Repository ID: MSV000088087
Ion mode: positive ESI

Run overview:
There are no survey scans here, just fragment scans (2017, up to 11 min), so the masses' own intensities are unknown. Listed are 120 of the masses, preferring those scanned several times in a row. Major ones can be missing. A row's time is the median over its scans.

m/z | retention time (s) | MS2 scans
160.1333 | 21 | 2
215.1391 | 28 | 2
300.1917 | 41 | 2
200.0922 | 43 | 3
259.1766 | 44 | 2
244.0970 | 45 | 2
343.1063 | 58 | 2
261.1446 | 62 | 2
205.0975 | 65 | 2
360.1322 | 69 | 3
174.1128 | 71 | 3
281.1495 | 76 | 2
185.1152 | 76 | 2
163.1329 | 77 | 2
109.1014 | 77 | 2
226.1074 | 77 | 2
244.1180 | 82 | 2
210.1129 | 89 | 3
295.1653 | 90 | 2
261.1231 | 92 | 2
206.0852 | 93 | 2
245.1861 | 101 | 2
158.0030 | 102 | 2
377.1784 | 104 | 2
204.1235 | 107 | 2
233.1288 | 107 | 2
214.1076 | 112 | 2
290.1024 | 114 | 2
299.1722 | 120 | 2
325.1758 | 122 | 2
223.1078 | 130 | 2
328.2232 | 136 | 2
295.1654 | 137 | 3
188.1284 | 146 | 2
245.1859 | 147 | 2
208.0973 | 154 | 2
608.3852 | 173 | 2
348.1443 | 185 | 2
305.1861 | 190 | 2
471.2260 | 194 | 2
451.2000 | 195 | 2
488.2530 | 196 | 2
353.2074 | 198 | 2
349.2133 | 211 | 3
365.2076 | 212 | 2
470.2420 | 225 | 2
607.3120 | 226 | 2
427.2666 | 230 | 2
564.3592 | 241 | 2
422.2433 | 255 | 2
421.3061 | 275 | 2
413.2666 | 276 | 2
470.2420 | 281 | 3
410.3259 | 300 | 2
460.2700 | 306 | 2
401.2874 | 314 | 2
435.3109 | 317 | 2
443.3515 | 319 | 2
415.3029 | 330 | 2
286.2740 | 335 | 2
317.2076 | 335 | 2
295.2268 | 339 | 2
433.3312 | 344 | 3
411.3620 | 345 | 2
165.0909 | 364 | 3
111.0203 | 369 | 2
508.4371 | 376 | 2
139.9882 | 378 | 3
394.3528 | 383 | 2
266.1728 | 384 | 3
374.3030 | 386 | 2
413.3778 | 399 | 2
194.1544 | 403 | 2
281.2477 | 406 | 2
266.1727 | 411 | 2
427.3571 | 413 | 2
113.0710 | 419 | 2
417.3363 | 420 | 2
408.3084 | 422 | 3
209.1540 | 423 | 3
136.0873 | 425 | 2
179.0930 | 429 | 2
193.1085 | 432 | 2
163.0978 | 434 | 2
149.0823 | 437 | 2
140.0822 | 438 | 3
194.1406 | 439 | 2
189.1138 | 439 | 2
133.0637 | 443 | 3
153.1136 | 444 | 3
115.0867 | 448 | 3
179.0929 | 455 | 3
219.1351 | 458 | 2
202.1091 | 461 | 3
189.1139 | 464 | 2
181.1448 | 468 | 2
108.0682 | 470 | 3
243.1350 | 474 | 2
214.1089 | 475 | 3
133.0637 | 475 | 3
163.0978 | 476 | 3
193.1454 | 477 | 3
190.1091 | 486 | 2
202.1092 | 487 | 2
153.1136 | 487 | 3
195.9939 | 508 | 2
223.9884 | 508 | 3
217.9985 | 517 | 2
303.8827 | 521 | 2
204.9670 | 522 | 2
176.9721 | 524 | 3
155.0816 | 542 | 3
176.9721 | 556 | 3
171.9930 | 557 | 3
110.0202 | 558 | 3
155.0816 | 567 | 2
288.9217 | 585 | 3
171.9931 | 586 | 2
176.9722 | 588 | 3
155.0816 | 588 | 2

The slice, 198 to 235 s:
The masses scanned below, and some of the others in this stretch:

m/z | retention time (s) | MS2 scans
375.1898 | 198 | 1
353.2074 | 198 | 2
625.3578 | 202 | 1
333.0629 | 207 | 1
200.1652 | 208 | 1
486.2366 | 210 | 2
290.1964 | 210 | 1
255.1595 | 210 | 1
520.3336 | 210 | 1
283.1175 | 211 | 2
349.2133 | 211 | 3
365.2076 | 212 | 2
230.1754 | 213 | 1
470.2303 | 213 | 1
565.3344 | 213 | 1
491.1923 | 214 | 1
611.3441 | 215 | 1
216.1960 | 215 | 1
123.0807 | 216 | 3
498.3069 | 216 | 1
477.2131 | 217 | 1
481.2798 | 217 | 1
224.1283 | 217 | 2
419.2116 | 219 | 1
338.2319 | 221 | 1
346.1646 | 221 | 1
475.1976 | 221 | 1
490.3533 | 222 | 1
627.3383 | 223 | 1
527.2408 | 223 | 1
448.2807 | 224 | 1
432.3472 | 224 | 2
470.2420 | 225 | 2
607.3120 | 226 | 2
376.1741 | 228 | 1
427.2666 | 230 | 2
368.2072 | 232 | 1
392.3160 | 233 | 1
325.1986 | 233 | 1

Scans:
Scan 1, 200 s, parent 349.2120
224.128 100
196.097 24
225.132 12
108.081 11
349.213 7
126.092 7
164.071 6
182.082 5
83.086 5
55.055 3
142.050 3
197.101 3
Ranked ion formulas (unconfirmed): C19H29N2O4+, score 0.90. If right, neutral C19H28N2O4, [M+H]+. Under C19H29N2O4+: fragments: 224.128 C12H18NO3+, 196.097 C10H14NO3+, 182.082 C9H12NO3+, 164.071 C9H10NO2+, 126.092 C7H12NO+, 108.081 C7H10N+, 83.086 C6H11+.

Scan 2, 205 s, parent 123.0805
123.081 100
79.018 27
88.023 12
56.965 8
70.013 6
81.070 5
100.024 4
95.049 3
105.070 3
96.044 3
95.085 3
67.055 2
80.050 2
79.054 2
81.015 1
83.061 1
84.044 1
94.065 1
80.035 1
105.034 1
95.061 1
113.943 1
Ion C8H11O+, likely [M+H]+ of C8H10O; structure open.
Assigned peaks: 67.055: C5H7+ loss of C3H4O; 79.018: C5H3O+ loss of C3H8; 79.054: C6H7+ loss of C2H4O; 81.070: C6H9+ loss of C2H2O; 95.049: C6H7O+ loss of C2H4; 95.085: C7H11+ loss of CO; 105.070: C8H9+ loss of H2O; 123.081: C8H11O+ (precursor)

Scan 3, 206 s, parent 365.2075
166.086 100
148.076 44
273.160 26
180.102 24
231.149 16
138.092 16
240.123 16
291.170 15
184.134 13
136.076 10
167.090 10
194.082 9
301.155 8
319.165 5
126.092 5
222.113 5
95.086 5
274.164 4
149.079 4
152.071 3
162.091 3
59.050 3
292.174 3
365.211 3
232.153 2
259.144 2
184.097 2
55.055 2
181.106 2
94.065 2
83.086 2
Best ion formula, uncertain: C19H29N2O5+.
Assigned peaks: 95.086: C7H11+; 126.092: C7H12NO+; 136.076: C8H10NO+; 138.092: C8H12NO+; 148.076: C9H10NO+; 166.086: C9H12NO2+; 180.102: C10H14NO2+; 184.134: C10H18NO2+; 194.082: C10H12NO3+; 222.113: C12H16NO3+; 231.149: C14H19N2O+; 240.123: C12H18NO4+; 273.160: C16H21N2O2+ loss of C3H8O3; 291.170: C16H23N2O3+ loss of C3H6O2; 301.155: C17H21N2O3+; 319.165: C17H23N2O4+ loss of C2H6O; 365.211: C19H29N2O5+ (precursor)

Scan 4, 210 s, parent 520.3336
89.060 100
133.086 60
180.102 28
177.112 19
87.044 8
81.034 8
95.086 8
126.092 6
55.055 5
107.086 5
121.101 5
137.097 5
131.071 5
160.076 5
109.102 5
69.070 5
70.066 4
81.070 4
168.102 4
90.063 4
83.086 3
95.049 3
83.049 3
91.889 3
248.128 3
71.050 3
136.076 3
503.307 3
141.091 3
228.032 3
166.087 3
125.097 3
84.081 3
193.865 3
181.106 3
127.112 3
Best ion formula, uncertain: C22H50NO12+. Likely class: Organooxygen compounds.
Assigned peaks: 55.055: C4H7+; 69.070: C5H9+; 81.034: C5H5O+; 81.070: C6H9+; 87.044: C4H7O2+; 89.060: C4H9O2+; 95.086: C7H11+; 107.086: C8H11+; 109.102: C8H13+; 121.101: C9H13+; 131.071: C6H11O3+; 133.086: C6H13O3+; 137.097: C9H13O+; 160.076: C10H10NO+; 177.112: C8H17O4+; 180.102: C10H14NO2+

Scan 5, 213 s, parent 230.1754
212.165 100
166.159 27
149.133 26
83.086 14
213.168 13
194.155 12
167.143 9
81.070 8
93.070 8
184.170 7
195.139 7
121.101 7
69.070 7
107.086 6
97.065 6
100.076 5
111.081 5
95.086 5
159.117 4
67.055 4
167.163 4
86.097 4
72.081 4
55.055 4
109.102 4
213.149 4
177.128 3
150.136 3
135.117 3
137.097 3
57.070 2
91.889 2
Ion C12H24NO3+, likely [M+H]+ of C12H23NO3; structure open.
Assigned peaks: 67.055: C5H7+; 69.070: C5H9+; 81.070: C6H9+; 83.086: C6H11+; 93.070: C7H9+; 95.086: C7H11+; 97.065: C6H9O+; 100.076: C5H10NO+; 107.086: C8H11+; 111.081: C7H11O+; 121.101: C9H13+; 149.133: C11H17+; 159.117: C12H15+; 166.159: C11H20N+ loss of CH2O2 + H2O; 167.143: C11H19O+ loss of CH5NO2; 184.170: C11H22NO+ loss of CH2O2; 194.155: C12H20NO+ loss of 2 H2O; 195.139: C12H19O2+ loss of H2O + NH3; 212.165: C12H22NO2+ loss of H2O
Possible structures for C12H23NO3 [M+H]+ (probability): 12-amino-12-oxododecanoic acid, NC(=O)CCCCCCCCCCC(=O)O (in silico) 0.21; other 0.79

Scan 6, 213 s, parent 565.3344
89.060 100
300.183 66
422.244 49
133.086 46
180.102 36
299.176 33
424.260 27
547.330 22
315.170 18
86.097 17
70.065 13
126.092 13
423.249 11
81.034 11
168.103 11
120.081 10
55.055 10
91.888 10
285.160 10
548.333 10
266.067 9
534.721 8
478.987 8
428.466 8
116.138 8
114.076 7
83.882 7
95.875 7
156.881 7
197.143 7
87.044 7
Small ions: 168.103 C9H14NO2+, 133.086 C6H13O3+, 126.092 C7H12NO+, 120.081 C8H10N+, 89.060 C4H9O2+, 87.044 C4H7O2+, 86.097 C5H12N+, 81.034 C5H5O+, 70.065 C4H8N+, 55.055 C4H7+. Possible markers: 133.086 (polyethylene glycol unit), 89.060 (polyethylene glycol unit), 86.097 (leucine or isoleucine immonium).

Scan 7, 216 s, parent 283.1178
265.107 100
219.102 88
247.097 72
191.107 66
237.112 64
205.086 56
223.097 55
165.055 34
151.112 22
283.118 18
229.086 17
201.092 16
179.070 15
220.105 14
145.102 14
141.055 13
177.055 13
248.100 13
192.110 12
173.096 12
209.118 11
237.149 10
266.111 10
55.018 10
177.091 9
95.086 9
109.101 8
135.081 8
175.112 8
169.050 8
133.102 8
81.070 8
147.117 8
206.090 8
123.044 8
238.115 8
Ion C14H19O6+, likely [M+H]+ of C14H18O6; structure open.
Assigned peaks: 55.018: C3H3O+; 81.070: C6H9+; 95.086: C7H11+; 109.101: C8H13+; 123.044: C7H7O2+; 133.102: C10H13+; 135.081: C9H11O+; 141.055: C7H9O3+; 145.102: C11H13+; 147.117: C11H15+; 151.112: C10H15O+; 165.055: C9H9O3+; 169.050: C8H9O4+; 173.096: C12H13O+; 175.112: C12H15O+; 177.055: C10H9O3+; 177.091: C11H13O2+; 179.070: C10H11O3+; 191.107: C12H15O2+ loss of C2H4O4; 201.092: C13H13O2+; 205.086: C12H13O3+ loss of C2H6O3; 209.118: C12H17O3+ loss of C2H2O3; 219.102: C13H15O3+ loss of CH2O2 + H2O; 223.097: C12H15O4+ loss of C2H4O2; 229.086: C14H13O3+ loss of 3 H2O; 237.112: C13H17O4+ loss of CH2O2; 247.097: C14H15O4+ loss of 2 H2O; 265.107: C14H17O5+ loss of H2O; 283.118: C14H19O6+ (precursor)

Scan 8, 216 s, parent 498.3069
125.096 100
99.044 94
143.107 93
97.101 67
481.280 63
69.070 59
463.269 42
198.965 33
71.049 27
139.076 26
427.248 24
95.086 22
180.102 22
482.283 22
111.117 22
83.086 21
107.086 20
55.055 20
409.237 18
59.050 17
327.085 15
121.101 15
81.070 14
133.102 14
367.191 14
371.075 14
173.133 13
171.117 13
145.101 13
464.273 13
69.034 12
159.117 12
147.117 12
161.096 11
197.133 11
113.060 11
The ion is C26H44NO8+.
Assigned peaks: 55.055: C4H7+; 59.050: C3H7O+; 69.034: C4H5O+; 69.070: C5H9+; 71.049: C4H7O+; 81.070: C6H9+; 83.086: C6H11+; 95.086: C7H11+; 97.101: C7H13+; 99.044: C5H7O2+; 107.086: C8H11+; 111.117: C8H15+; 113.060: C6H9O2+; 121.101: C9H13+; 125.096: C8H13O+; 133.102: C10H13+; 139.076: C8H11O2+; 143.107: C8H15O2+; 145.101: C11H13+; 147.117: C11H15+; 159.117: C12H15+; 161.096: C11H13O+; 171.117: C13H15+; 173.133: C13H17+; 180.102: C10H14NO2+; 197.133: C15H17+; 367.191: C23H27O4+; 409.237: C26H33O4+; 427.248: C26H35O5+; 463.269: C26H39O7+ loss of H2O + NH3; 481.280: C26H41O8+ loss of NH3

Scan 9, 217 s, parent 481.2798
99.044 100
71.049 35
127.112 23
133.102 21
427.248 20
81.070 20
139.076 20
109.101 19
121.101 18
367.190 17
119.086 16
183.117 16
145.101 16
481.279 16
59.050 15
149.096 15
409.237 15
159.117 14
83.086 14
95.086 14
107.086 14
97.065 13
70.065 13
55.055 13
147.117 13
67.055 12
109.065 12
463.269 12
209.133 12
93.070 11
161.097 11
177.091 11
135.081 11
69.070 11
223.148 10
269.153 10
Precursor ion composition C26H41O8+; no structure assigned.
Assigned peaks: 55.055: C4H7+; 59.050: C3H7O+; 67.055: C5H7+; 69.070: C5H9+; 71.049: C4H7O+; 81.070: C6H9+; 83.086: C6H11+; 93.070: C7H9+; 95.086: C7H11+; 97.065: C6H9O+; 99.044: C5H7O2+; 107.086: C8H11+; 109.065: C7H9O+; 109.101: C8H13+; 119.086: C9H11+; 121.101: C9H13+; 127.112: C8H15O+; 133.102: C10H13+; 135.081: C9H11O+; 139.076: C8H11O2+; 145.101: C11H13+; 147.117: C11H15+; 149.096: C10H13O+; 159.117: C12H15+; 161.097: C11H13O+; 177.091: C11H13O2+; 183.117: C14H15+; 209.133: C16H17+; 223.148: C17H19+; 367.190: C23H27O4+; 427.248: C26H35O5+ loss of 3 H2O; 463.269: C26H39O7+ loss of H2O; 481.279: C26H41O8+ (precursor)

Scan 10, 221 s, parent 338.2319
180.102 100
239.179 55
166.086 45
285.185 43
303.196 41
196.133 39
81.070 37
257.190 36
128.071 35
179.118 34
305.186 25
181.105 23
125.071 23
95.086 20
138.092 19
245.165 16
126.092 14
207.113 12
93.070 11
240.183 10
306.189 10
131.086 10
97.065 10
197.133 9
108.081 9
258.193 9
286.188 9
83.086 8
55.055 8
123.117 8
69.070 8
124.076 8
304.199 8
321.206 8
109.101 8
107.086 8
A weak lead: CAR 12:3, C19H31NO4, [M+H]+. This scan alone may not settle the call.
Assigned peaks: 55.055: C4H7+; 69.070: C5H9+; 81.070: C6H9+; 83.086: C6H11+; 93.070: C7H9+; 95.086: C7H11+; 97.065: C6H9O+; 107.086: C8H11+; 108.081: C7H10N+; 109.101: C8H13+; 123.117: C9H15+; 124.076: C7H10NO+; 126.092: C7H12NO+; 128.071: C6H10NO2+; 131.086: C10H11+; 138.092: C8H12NO+; 166.086: C9H12NO2+; 180.102: C10H14NO2+; 196.133: C11H18NO2+; 239.179: C18H23+; 257.190: C18H25O+; 285.185: C19H25O2+ loss of 2 H2O + NH3; 303.196: C19H27O3+ loss of H2O + NH3; 321.206: C19H29O4+ loss of NH3

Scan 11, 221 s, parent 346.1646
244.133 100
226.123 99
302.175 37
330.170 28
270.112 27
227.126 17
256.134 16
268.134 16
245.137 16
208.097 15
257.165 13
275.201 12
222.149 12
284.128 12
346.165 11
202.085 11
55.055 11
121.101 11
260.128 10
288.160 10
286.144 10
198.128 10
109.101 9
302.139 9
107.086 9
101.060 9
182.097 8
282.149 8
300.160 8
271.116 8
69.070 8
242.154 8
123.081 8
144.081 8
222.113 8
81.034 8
Ion C19H24NO5+, likely [M+H]+ of C19H23NO5; structure open.
Assigned peaks: 55.055: C4H7+; 69.070: C5H9+; 81.034: C5H5O+; 101.060: C5H9O2+; 107.086: C8H11+; 109.101: C8H13+; 121.101: C9H13+; 123.081: C8H11O+; 144.081: C10H10N+; 182.097: C13H12N+; 198.128: C14H16N+; 208.097: C11H14NO3+; 222.113: C12H16NO3+; 222.149: C13H20NO2+; 226.123: C15H16NO+; 242.154: C16H20NO+; 244.133: C15H18NO2+; 256.134: C16H18NO2+ loss of C3H6O3; 260.128: C15H18NO3+ loss of C4H6O2; 268.134: C17H18NO2+ loss of C2H6O3; 270.112: C16H16NO3+ loss of C3H8O2; 282.149: C18H20NO2+ loss of CH2O2 + H2O; 284.128: C17H18NO3+ loss of C2H6O2; 286.144: C17H20NO3+ loss of C2H4O2; 288.160: C17H22NO3+ loss of C2H2O2; 300.160: C18H22NO3+ loss of CH2O2; 302.139: C17H20NO4+ loss of C2H4O; 302.175: C18H24NO3+ loss of CO2; 346.165: C19H24NO5+ (precursor)
Possible structures for C19H23NO5 [M+H]+ (probability): COc1ccc(-n2c(C)c(COC(C)=O)c(COC(C)=O)c2C)cc1 0.07; Cc1cc2ccc3c(c2c[n+]1C(C(=O)[O-])C(C)O)OC(C(C)(C)O)C3 0.03; other 0.90

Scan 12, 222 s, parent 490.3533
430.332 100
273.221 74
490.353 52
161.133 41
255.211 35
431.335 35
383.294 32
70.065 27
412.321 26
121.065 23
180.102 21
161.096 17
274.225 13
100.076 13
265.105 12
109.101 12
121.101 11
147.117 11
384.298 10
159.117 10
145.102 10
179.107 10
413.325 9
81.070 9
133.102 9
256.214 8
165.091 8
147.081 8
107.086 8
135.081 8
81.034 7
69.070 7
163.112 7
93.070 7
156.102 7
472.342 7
The ion is C29H48NO5+.
Assigned peaks: 69.070: C5H9+; 70.065: C4H8N+; 81.034: C5H5O+; 81.070: C6H9+; 93.070: C7H9+; 100.076: C5H10NO+; 107.086: C8H11+; 109.101: C8H13+; 121.065: C8H9O+; 121.101: C9H13+; 133.102: C10H13+; 135.081: C9H11O+; 145.102: C11H13+; 147.081: C10H11O+; 147.117: C11H15+; 156.102: C8H14NO2+; 159.117: C12H15+; 161.096: C11H13O+; 161.133: C12H17+; 163.112: C11H15O+; 165.091: C10H13O2+; 179.107: C11H15O2+; 180.102: C10H14NO2+; 255.211: C19H27+; 273.221: C19H29O+; 383.294: C26H39O2+; 412.321: C27H42NO2+ loss of C2H6O3; 430.332: C27H44NO3+ loss of C2H4O2; 472.342: C29H46NO4+ loss of H2O; 490.353: C29H48NO5+ (precursor)

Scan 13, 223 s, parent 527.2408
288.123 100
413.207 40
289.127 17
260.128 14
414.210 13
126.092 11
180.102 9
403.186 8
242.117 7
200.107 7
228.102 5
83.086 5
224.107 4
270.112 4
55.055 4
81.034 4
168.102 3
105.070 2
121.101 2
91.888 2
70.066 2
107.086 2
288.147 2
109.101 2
Small ions: 126.092 C7H12NO+, 83.086 C6H11+.

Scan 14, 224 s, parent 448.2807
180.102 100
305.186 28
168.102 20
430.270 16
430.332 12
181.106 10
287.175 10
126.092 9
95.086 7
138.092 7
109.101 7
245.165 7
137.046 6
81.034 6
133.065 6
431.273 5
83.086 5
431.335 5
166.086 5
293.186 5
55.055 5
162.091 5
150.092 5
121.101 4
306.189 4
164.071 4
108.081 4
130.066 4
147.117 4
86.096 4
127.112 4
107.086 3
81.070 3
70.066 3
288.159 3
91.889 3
Best ion formula, uncertain: C24H38N3O5+.
Assigned peaks: 55.055: C4H7+; 81.034: C5H5O+; 83.086: C6H11+; 95.086: C7H11+; 109.101: C8H13+; 121.101: C9H13+; 126.092: C7H12NO+; 133.065: C9H9O+; 138.092: C8H12NO+; 150.092: C9H12NO+; 162.091: C10H12NO+; 164.071: C9H10NO2+; 166.086: C9H12NO2+; 168.102: C9H14NO2+; 180.102: C10H14NO2+; 245.165: C15H21N2O+; 287.175: C17H23N2O2+; 293.186: C16H25N2O3+; 305.186: C17H25N2O3+; 430.270: C24H36N3O4+ loss of H2O

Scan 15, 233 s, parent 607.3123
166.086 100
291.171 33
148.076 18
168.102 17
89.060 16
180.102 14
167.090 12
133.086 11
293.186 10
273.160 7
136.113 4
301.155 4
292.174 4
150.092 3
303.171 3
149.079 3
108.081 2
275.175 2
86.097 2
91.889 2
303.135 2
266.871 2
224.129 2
The ion is C33H43N4O7+.
Assigned peaks: 136.113: C9H14N+; 148.076: C9H10NO+; 166.086: C9H12NO2+; 168.102: C9H14NO2+; 180.102: C10H14NO2+; 273.160: C16H21N2O2+; 291.171: C16H23N2O3+; 293.186: C16H25N2O3+; 301.155: C17H21N2O3+

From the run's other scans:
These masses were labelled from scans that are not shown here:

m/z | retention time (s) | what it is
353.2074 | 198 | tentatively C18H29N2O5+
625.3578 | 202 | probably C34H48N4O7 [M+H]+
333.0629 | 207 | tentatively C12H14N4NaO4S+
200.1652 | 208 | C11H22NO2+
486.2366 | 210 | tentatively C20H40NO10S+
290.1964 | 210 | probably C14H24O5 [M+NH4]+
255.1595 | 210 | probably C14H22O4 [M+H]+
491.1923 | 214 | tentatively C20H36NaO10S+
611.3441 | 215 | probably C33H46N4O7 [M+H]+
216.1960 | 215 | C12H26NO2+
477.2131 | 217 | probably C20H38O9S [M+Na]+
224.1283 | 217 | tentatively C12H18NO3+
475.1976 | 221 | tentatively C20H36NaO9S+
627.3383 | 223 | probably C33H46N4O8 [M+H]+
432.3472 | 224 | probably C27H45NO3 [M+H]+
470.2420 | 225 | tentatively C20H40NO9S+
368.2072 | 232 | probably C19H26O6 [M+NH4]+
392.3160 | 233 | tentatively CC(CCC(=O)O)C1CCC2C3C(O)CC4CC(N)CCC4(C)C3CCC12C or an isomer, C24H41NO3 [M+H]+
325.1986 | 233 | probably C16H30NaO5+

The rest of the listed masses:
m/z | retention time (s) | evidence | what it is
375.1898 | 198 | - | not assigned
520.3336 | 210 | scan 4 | tentatively C22H50NO12+
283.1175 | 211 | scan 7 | probably C14H18O6 [M+H]+
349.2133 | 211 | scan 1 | not assigned
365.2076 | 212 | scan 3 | tentatively C19H29N2O5+
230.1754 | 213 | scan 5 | probably C12H23NO3 [M+H]+
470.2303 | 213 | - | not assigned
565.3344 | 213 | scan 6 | not assigned
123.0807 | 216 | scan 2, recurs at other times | probably C8H10O [M+H]+ (perhaps background, or a peak's tail)
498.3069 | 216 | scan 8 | C26H44NO8+
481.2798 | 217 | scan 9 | C26H41O8+
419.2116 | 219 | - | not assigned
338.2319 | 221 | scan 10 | tentatively CAR 12:3, C19H31NO4 [M+H]+
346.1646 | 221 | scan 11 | probably C19H23NO5 [M+H]+
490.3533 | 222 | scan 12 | C29H48NO5+
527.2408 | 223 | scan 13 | not assigned
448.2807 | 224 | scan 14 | tentatively C24H38N3O5+
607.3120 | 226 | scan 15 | C33H43N4O7+
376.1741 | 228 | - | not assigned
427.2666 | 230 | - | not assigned